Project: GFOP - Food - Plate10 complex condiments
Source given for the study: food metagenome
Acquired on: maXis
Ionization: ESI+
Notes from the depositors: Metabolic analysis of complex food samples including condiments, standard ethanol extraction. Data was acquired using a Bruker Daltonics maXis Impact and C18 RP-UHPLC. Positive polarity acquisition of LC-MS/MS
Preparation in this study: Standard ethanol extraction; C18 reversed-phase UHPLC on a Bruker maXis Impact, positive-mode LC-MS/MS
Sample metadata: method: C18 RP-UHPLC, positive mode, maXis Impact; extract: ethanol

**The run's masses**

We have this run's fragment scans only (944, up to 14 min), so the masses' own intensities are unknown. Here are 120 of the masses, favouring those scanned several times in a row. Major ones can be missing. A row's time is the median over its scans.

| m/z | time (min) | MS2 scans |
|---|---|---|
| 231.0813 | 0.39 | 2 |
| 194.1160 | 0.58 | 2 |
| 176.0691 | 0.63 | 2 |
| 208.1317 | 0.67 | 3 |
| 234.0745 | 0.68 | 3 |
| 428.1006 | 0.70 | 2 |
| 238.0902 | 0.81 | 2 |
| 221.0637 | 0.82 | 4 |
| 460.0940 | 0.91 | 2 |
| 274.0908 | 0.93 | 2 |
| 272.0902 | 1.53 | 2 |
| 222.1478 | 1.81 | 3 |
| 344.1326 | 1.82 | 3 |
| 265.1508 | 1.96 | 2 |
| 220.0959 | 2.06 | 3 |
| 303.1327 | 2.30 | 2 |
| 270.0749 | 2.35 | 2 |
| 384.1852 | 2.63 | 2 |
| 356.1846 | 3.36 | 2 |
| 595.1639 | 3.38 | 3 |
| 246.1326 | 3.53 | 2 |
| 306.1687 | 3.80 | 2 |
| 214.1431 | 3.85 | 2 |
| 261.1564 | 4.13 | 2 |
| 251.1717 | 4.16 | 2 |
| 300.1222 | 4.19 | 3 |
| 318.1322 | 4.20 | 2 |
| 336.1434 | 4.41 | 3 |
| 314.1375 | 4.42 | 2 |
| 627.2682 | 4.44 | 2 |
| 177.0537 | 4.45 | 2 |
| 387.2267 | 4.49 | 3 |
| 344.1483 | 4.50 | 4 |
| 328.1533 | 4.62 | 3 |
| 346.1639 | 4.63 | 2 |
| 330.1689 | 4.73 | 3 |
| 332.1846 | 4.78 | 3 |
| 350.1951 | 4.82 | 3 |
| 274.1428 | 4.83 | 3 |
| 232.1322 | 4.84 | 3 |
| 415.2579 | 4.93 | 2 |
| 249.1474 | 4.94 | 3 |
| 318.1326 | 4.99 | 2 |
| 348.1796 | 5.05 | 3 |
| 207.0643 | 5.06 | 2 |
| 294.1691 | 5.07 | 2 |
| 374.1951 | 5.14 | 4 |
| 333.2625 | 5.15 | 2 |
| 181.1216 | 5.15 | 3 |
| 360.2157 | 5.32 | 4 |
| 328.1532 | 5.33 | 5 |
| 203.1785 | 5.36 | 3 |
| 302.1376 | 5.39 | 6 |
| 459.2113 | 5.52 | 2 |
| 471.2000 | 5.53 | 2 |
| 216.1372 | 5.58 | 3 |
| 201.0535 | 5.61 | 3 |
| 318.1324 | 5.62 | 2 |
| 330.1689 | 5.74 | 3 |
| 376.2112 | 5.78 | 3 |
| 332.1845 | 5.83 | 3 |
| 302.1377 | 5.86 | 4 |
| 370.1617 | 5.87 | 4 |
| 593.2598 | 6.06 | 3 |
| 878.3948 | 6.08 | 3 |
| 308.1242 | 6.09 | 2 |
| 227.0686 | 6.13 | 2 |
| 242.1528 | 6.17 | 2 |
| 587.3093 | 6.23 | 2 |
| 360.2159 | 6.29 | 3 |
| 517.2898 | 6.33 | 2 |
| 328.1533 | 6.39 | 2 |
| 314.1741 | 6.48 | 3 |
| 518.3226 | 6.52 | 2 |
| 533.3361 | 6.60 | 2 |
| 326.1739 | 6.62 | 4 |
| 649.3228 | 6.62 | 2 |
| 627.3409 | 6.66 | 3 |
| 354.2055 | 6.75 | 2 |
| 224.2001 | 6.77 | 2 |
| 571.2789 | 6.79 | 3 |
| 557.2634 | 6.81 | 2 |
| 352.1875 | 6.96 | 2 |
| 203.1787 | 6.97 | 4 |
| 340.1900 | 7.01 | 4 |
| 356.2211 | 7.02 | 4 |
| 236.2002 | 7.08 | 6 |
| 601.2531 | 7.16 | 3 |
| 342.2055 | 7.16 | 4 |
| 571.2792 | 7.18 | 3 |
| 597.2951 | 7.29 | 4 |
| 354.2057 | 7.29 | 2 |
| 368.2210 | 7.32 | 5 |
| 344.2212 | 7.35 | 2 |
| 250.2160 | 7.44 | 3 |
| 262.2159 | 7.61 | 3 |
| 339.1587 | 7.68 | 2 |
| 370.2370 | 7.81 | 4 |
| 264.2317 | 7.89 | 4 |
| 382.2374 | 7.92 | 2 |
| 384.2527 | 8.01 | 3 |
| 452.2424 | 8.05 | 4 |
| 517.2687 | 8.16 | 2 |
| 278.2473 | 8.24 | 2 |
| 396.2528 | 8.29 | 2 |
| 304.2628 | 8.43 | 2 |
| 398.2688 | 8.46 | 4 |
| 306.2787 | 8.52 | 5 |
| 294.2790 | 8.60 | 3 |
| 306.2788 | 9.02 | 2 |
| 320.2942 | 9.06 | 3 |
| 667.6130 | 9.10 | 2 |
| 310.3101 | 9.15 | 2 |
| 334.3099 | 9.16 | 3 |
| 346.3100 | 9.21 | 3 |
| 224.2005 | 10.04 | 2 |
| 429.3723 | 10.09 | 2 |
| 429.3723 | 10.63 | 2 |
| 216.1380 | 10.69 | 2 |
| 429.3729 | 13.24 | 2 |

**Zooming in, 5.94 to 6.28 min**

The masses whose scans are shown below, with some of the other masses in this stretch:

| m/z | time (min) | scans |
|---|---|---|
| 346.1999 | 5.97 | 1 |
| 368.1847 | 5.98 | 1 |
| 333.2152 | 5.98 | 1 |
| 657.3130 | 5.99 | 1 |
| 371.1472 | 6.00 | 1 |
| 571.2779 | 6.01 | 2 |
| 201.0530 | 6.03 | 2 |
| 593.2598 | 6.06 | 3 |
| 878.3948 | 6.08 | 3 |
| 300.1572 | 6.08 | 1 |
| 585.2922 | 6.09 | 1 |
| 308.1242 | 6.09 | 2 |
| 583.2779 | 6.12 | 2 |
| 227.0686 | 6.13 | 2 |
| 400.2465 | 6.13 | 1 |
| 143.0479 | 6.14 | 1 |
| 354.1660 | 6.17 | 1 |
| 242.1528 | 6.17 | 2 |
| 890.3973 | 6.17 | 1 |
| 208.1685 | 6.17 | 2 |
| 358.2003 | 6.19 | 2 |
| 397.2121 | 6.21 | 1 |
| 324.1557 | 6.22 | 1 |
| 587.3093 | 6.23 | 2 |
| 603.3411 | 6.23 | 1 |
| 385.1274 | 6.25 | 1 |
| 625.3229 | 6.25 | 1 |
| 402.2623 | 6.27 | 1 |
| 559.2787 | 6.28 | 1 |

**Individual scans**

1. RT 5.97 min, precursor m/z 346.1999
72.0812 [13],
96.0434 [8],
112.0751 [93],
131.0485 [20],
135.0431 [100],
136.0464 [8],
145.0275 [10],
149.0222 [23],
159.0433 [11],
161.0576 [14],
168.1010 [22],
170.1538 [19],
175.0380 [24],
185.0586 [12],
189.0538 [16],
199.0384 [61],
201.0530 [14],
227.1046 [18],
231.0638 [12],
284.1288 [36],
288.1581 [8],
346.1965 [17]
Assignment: Tentative composition C20H28NO4+. Estimated probability 0.78.
Peak formulas, by exact mass: 72.0812: C4H10N+; 96.0434: C5H6NO+; 112.0751: C6H10NO+; 131.0485: C9H7O+; 145.0275: C9H5O2+; 149.0222: C8H5O3+ (C12H23NO lost); 159.0433: C10H7O2+ (C10H21NO2 lost); 168.1010: C9H14NO2+ (C11H14O2 lost); 170.1538: C10H20NO+ (C10H8O3 lost); 175.0380: C10H7O3+ (C10H21NO lost); 185.0586: C12H9O2+ (C8H19NO2 lost); 189.0538: C11H9O3+ (C9H19NO lost); 201.0530: C12H9O3+ (C8H19NO lost); 227.1046: C15H15O2+ (C5H13NO2 lost); 231.0638: C13H11O4+ (C7H17N lost); 288.1581: C17H22NO3+ (C3H6O lost); 346.1965: C20H28NO4+ (precursor)

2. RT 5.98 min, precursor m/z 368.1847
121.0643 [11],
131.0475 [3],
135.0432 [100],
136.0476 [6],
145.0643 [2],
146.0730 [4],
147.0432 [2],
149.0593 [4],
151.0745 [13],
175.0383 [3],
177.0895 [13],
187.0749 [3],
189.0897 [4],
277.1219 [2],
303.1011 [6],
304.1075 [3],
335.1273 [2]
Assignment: Tentative composition C22H26NO4+. Estimated probability 0.74.
Peak formulas, by exact mass: 121.0643: C8H9O+; 151.0745: C9H11O2+; 177.0895: C11H13O2+ (C11H13NO2 lost); 189.0897: C12H13O2+ (C10H13NO2 lost)

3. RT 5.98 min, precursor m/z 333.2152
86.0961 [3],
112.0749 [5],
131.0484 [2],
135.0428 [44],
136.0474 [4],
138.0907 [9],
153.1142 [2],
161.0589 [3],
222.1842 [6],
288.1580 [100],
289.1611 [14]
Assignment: Tentative composition C19H29N2O3+. Estimated probability 0.73.
Peak formulas, by exact mass: 112.0749: C6H10NO+; 138.0907: C8H12NO+ (C11H17NO2 lost); 222.1842: C14H24NO+ (C5H5NO2 lost); 288.1580: C17H22NO3+ (C2H7N lost)

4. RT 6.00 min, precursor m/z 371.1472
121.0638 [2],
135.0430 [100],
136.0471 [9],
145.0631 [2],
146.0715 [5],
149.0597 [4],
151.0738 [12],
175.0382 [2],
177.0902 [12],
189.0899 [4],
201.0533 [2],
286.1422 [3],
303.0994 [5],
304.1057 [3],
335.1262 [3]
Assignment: Tentatively Kusunokinin, COc1ccc(CC2COC(=O)C2Cc2ccc3c(c2)OCO3)cc1OC (C21H22O6, [M+H]+). Estimated probability 0.67.
Chance of each structure for C21H22O6 [M+H]+: Kusunokinin, COc1ccc(CC2COC(=O)C2Cc2ccc3c(c2)OCO3)cc1OC 67%; COc1ccc(CC2COC(=O)C2Cc2cccc3c2OCO3)cc1OC 4%; other 29%
Peak formulas, by exact mass: 151.0738: C9H11O2+; 177.0902: C11H13O2+ (C10H10O4 lost); 303.0994: C20H15O3+

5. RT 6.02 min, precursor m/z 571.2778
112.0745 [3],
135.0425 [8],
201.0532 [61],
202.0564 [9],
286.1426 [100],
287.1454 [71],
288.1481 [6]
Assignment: Ion formula C34H39N2O6+; adduct and structure open. Estimated probability 1.00. Class: Benzodioxoles.
Peak formulas, by exact mass: 201.0532: C12H9O3+; 286.1426: C17H20NO3+

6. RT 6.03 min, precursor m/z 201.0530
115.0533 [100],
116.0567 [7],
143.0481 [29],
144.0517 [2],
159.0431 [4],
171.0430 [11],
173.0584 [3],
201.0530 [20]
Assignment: Ion formula C12H9O3+; adduct and structure open. Estimated probability 1.00.
Peak formulas, by exact mass: 115.0533: C9H7+ (C3H2O3 lost); 143.0481: C10H7O+ (C2H2O2 lost); 159.0431: C10H7O2+ (C2H2O lost); 171.0430: C11H7O2+ (CH2O lost); 201.0530: C12H9O3+ (precursor)

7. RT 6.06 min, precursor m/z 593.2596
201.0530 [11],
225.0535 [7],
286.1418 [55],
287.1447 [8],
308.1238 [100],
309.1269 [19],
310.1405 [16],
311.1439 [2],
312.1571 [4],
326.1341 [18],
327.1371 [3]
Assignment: Tentative composition C34H38N2NaO6+. Estimated probability 0.88.
Peak formulas, by exact mass: 201.0530: C12H9O3+; 225.0535: C14H9O3+; 286.1418: C17H20NO3+; 308.1238: C17H19NNaO3+; 310.1405: C17H21NNaO3+; 326.1341: C17H21NNaO4+

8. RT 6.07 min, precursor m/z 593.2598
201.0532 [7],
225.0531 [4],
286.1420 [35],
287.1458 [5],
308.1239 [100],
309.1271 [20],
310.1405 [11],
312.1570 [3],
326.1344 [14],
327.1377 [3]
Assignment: Tentative composition C34H38N2NaO6+. Estimated probability 0.88. Class: Benzodioxoles.
Peak formulas, by exact mass: 201.0532: C12H9O3+; 225.0531: C14H9O3+; 286.1420: C17H20NO3+; 308.1239: C17H19NNaO3+; 310.1405: C17H21NNaO3+; 326.1344: C17H21NNaO4+

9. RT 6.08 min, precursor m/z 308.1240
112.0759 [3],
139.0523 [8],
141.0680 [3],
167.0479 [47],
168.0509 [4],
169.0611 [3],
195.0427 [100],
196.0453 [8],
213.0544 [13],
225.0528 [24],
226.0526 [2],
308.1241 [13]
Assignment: Likely Piperine, O=C(C=CC=Cc1ccc2c(c1)OCO2)N1CCCCC1 (C17H19NO3, [M+Na]+). Another ion of the same compound would help confirm this. Estimated probability 0.84.
Peak formulas, by exact mass: 167.0479: C12H7O+ (C5H12NNaO2 lost); 195.0427: C13H7O2+; 213.0544: C13H9O3+ (C4H10NNa lost); 225.0528: C14H9O3+; 308.1241: C17H19NNaO3+ (precursor)

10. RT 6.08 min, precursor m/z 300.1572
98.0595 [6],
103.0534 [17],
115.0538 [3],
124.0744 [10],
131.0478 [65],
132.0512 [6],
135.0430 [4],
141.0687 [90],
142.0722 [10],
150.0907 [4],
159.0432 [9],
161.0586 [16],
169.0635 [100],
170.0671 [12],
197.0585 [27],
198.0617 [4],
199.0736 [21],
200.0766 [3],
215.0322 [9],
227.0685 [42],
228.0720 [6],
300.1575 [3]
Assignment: Ion C18H22NO3+, likely [M+H]+ of C18H21NO3; structure open. Estimated probability 0.99. Class: Benzodioxoles.
Chance of each structure for C18H21NO3 [M+H]+: CC(C)CNC(=O)C=CC=CC=Cc1ccc2c(c1)OCO2 (in silico) 19%; other 81%
Peak formulas, by exact mass: 98.0595: C5H8NO+; 103.0534: C8H7+ (C10H15NO3 lost); 124.0744: C7H10NO+ (C11H12O2 lost); 131.0478: C9H7O+ (C9H15NO2 lost); 141.0687: C11H9+ (C7H13NO3 lost); 159.0432: C10H7O2+ (C8H15NO lost); 161.0586: C10H9O2+ (C8H13NO lost); 169.0635: C12H9O+ (C6H13NO2 lost); 197.0585: C13H9O2+ (C5H13NO lost); 199.0736: C13H11O2+ (C5H11NO lost); 227.0685: C14H11O3+ (C4H11N lost); 300.1575: C18H22NO3+ (precursor)

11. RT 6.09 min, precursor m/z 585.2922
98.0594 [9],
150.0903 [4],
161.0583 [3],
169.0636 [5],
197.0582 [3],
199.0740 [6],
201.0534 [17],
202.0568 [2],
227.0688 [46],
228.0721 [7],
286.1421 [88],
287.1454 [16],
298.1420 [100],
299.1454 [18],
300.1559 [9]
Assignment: Ion formula C35H41N2O6+; adduct and structure open. Estimated probability 0.93. Class: Benzodioxoles.
Peak formulas, by exact mass: 98.0594: C5H8NO+; 169.0636: C12H9O+; 199.0740: C13H11O2+; 201.0534: C12H9O3+; 227.0688: C14H11O3+; 286.1421: C17H20NO3+; 298.1420: C18H20NO3+

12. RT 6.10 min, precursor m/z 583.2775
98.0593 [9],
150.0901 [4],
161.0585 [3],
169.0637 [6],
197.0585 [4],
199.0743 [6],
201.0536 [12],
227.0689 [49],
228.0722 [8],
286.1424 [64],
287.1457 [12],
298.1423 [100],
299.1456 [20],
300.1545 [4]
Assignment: Ion formula C35H39N2O6+; adduct and structure open. Estimated probability 0.94.
Peak formulas, by exact mass: 98.0593: C5H8NO+; 169.0637: C12H9O+; 197.0585: C13H9O2+; 199.0743: C13H11O2+; 201.0536: C12H9O3+; 227.0689: C14H11O3+; 286.1424: C17H20NO3+; 298.1423: C18H20NO3+

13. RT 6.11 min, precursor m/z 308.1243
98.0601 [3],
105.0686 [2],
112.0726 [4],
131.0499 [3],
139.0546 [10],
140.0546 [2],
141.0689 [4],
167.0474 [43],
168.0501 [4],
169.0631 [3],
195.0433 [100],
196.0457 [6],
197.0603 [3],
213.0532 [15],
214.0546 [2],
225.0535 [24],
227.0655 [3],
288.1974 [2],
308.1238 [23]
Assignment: Likely calcium adduct ion: CaC10H24N2O6+. Estimated probability 0.62.

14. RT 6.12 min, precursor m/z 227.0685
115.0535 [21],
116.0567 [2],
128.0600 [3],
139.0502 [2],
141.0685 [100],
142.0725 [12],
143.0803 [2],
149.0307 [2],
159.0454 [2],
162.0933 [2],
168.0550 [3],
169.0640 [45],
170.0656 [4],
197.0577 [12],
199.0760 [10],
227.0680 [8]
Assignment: Tentative composition C14H11O3+. The call may need more than this one scan. Estimated probability 0.61.
Chance of each structure: O=C1C=CCC(C=Cc2ccc3c(c2)OCO3)O1 as [M+H-H2O]+ 5%; 3-(1,3-benzodioxol-5-yl)benzaldehyde, O=Cc1cccc(-c2ccc3c(c2)OCO3)c1 as [M+H]+ 3%; 6-phenyl-1,3-benzodioxole-5-carbaldehyde, O=Cc1cc2c(cc1-c1ccccc1)OCO2 as [M+H]+ 3%; other 89%
Peak formulas, by exact mass: 115.0535: C9H7+ (C5H4O3 lost); 141.0685: C11H9+ (C3H2O3 lost); 169.0640: C12H9O+ (C2H2O2 lost); 227.0680: C14H11O3+ (precursor)

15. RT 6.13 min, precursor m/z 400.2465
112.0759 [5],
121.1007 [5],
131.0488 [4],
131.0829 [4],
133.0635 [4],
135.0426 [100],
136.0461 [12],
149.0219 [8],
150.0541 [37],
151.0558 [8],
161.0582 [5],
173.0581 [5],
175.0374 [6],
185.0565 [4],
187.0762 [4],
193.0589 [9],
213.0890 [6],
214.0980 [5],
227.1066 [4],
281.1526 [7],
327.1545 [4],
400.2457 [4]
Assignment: Tentative composition C24H34NO4+. Estimated probability 0.60.
Peak formulas, by exact mass: 112.0759: C6H10NO+; 121.1007: C9H13+; 131.0488: C9H7O+; 149.0219: C8H5O3+; 150.0541: C8H8NO2+; 161.0582: C10H9O2+; 173.0581: C11H9O2+; 175.0374: C10H7O3+; 213.0890: C14H13O2+ (C10H21NO2 lost); 227.1066: C15H15O2+ (C9H19NO2 lost); 281.1526: C19H21O2+ (C5H13NO2 lost); 400.2457: C24H34NO4+ (precursor)

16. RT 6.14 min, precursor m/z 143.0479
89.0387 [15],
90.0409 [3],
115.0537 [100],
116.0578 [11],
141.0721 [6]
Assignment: Losses from the precursor: CO to 115.0537. Fragments with one fitting formula: 115.0537 C9H7+, 89.0387 C7H5+.

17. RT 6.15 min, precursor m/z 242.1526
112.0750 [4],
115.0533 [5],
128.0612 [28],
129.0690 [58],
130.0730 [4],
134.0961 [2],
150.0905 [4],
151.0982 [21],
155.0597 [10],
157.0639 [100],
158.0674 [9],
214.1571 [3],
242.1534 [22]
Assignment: Ion formula C16H20NO+; adduct and structure open. Estimated probability 1.00. Class: Piperidines.
Peak formulas, by exact mass: 115.0533: C9H7+ (C7H13NO lost); 128.0612: C10H8+•; 129.0690: C10H9+ (C6H11NO lost); 150.0905: C9H12NO+ (C7H8 lost); 151.0982: C9H13NO+•; 157.0639: C11H9O+ (C5H11N lost); 242.1534: C16H20NO+ (precursor)

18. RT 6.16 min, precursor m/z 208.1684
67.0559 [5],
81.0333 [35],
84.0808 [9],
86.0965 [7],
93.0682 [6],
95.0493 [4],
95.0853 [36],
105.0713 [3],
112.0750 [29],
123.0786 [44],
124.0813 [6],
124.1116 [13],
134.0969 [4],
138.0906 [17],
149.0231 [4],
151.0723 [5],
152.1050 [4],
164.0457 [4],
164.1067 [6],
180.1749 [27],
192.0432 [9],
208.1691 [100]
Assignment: Ion formula C13H22NO+; adduct and structure open. Estimated probability 0.95. Class: Piperidines.
Peak formulas, by exact mass: 81.0333: C5H5O+ (C8H17N lost); 84.0808: C5H10N+ (C8H12O lost); 86.0965: C5H12N+ (C8H10O lost); 95.0493: C6H7O+ (C7H15N lost); 95.0853: C7H11+ (C6H11NO lost); 112.0750: C6H10NO+ (C7H12 lost); 124.1116: C8H14N+ (C5H8O lost); 138.0906: C8H12NO+ (C5H10 lost); 164.1067: C10H14NO+ (C3H8 lost); 208.1691: C13H22NO+ (precursor)

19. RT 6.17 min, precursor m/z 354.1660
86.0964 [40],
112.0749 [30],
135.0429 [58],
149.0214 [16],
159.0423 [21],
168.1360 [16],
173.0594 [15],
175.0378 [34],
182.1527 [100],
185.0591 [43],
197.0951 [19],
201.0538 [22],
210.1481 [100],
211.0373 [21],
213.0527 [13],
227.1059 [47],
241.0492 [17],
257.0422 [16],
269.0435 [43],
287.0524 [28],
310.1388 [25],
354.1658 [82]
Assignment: Tentative composition C19H25NNaO4+. Estimated probability 0.53.
Chance of each structure for C19H25NO4 [M+Na]+: CCCOC(=O)C1C(OC(=O)c2ccccc2)CC2CCC1N2C 19%; CC(C)OC(=O)C1C(OC(=O)c2ccccc2)CC2CCC1N2C 5%; other 76%
Peak formulas, by exact mass: 86.0964: C5H12N+; 112.0749: C6H10NO+; 168.1360: C8H19NNaO+ (C11H6O3 lost); 173.0594: C11H9O2+ (C8H16NNaO2 lost); 175.0378: C10H7O3+ (C9H18NNaO lost); 182.1527: C11H20NO+ (C8H5NaO3 lost); 185.0591: C12H9O2+ (C7H16NNaO2 lost); 197.0951: C14H13O+ (C5H12NNaO3 lost); 201.0538: C12H9O3+ (C7H16NNaO lost); 210.1481: C12H20NO2+ (C7H5NaO2 lost); 213.0527: C13H9O3+; 227.1059: C15H15O2+ (C4H10NNaO2 lost); 310.1388: C17H21NNaO3+ (C2H4O lost); 354.1658: C19H25NNaO4+ (precursor)

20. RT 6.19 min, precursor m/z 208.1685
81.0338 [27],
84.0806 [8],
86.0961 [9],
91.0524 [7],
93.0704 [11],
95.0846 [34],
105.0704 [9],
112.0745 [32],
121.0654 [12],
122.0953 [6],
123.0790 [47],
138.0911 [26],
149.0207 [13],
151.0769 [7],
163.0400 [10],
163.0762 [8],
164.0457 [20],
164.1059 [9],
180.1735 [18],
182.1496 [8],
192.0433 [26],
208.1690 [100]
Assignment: Tentative composition C13H22NO+. The call may need more than this one scan. Estimated probability 0.62.
Peak formulas, by exact mass: 81.0338: C5H5O+ (C8H17N lost); 84.0806: C5H10N+ (C8H12O lost); 86.0961: C5H12N+ (C8H10O lost); 93.0704: C7H9+ (C6H13NO lost); 95.0846: C7H11+ (C6H11NO lost); 105.0704: C8H9+ (C5H13NO lost); 112.0745: C6H10NO+ (C7H12 lost); 122.0953: C8H12N+ (C5H10O lost); 123.0790: C8H11O+ (C5H11N lost); 138.0911: C8H12NO+ (C5H10 lost); 164.1059: C10H14NO+ (C3H8 lost); 180.1735: C12H22N+ (CO lost); 208.1690: C13H22NO+ (precursor)

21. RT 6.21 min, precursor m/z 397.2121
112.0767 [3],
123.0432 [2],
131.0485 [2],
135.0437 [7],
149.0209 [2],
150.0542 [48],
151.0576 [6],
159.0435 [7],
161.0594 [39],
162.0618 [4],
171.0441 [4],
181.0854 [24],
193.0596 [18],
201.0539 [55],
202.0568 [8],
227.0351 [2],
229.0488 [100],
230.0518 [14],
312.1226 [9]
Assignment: Formula candidates: C23H29N2O4+, score 0.14.

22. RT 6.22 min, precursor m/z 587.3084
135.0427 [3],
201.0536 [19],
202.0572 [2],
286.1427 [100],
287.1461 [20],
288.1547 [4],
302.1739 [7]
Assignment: Tentative composition C35H43N2O6+. Estimated probability 0.65.
Peak formulas, by exact mass: 201.0536: C12H9O3+; 286.1427: C17H20NO3+; 302.1739: C18H24NO3+

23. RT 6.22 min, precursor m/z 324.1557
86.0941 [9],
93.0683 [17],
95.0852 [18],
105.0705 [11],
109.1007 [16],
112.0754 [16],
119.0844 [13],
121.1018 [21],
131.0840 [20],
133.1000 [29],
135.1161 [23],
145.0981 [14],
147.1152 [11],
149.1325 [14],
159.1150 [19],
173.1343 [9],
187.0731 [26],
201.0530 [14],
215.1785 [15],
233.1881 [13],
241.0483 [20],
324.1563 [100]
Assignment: Fragments with one fitting formula: 149.1325 C11H17+, 135.1161 C10H15+, 133.1000 C10H13+, 119.0844 C9H11+, 112.0754 C6H10NO+, 109.1007 C8H13+, 95.0852 C7H11+.

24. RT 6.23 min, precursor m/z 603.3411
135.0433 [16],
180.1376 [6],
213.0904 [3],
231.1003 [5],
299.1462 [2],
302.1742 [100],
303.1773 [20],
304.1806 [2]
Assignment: Possibly a dimer of the ion at 302.1742. Formula candidates: C36H47N2O6+, score 0.13.

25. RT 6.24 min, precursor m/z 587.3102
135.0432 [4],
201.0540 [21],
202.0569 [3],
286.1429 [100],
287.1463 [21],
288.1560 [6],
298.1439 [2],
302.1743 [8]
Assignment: Tentative composition C35H43N2O6+. Estimated probability 0.65.
Peak formulas, by exact mass: 201.0540: C12H9O3+; 286.1429: C17H20NO3+; 302.1743: C18H24NO3+

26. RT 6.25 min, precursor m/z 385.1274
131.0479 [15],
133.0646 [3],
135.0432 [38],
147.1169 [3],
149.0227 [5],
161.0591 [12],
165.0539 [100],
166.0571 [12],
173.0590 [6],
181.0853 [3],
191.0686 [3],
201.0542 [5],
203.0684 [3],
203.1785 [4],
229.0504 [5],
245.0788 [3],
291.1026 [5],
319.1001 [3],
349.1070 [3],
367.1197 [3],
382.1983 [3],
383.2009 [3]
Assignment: Tentatively COc1cc(CC2C(=O)OCC2Cc2ccc3c(c2)OCO3)cc2c1OCO2 (C21H20O7, [M+H]+). Estimated probability 0.61. Class: Furanoid lignans.
Chance of each structure for C21H20O7 [M+H]+: COc1cc(CC2C(=O)OCC2Cc2ccc3c(c2)OCO3)cc2c1OCO2 61%; other 39%
Peak formulas, by exact mass: 131.0479: C9H7O+; 149.0227: C8H5O3+; 161.0591: C10H9O2+; 165.0539: C9H9O3+; 173.0590: C11H9O2+; 201.0542: C12H9O3+ (C9H12O4 lost)

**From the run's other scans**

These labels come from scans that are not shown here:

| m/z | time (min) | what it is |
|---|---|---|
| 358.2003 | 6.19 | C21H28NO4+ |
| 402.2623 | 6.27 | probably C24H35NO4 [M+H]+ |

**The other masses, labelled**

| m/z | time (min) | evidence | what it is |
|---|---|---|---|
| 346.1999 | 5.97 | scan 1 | tentatively C20H28NO4+ |
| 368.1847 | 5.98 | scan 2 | tentatively C22H26NO4+ |
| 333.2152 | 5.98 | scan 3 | tentatively C19H29N2O3+ |
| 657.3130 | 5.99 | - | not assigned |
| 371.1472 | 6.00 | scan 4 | tentatively Kusunokinin, C21H22O6 [M+H]+ |
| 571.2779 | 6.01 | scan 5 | C34H39N2O6+ |
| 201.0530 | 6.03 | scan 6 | C12H9O3+ |
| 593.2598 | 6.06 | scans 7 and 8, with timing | probably [2M+Na]+ of the molecule that gives 308.1242 (likely Piperine) |
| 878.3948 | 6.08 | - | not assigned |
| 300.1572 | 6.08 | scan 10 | probably C18H21NO3 [M+H]+ |
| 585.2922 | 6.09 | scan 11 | C35H41N2O6+ |
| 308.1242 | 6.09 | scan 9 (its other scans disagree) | likely Piperine, C17H19NO3 [M+Na]+ |
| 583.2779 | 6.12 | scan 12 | C35H39N2O6+ |
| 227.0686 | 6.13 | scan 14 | tentatively C14H11O3+ |
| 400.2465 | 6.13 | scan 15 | tentatively C24H34NO4+ |
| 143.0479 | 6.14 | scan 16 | not assigned |
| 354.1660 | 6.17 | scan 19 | tentatively C19H25NNaO4+ |
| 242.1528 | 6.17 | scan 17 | C16H20NO+ |
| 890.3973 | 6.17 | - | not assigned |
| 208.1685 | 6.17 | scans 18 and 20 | C13H22NO+ |
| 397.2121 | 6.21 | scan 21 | not assigned |
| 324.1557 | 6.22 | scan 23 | not assigned |
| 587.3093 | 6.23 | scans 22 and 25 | tentatively C35H43N2O6+ |
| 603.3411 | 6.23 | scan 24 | not assigned |
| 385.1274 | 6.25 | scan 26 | tentatively COc1cc(CC2C(=O)OCC2Cc2ccc3c(c2)OCO3)cc2c1OCO2, C21H20O7 [M+H]+ |
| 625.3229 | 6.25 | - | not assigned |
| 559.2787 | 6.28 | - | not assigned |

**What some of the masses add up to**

- At 6.09 min, 2 masses probably come from one molecule, likely Piperine (C17H19NO3): 308.1242 [M+Na]+ and 593.2598 [2M+Na]+.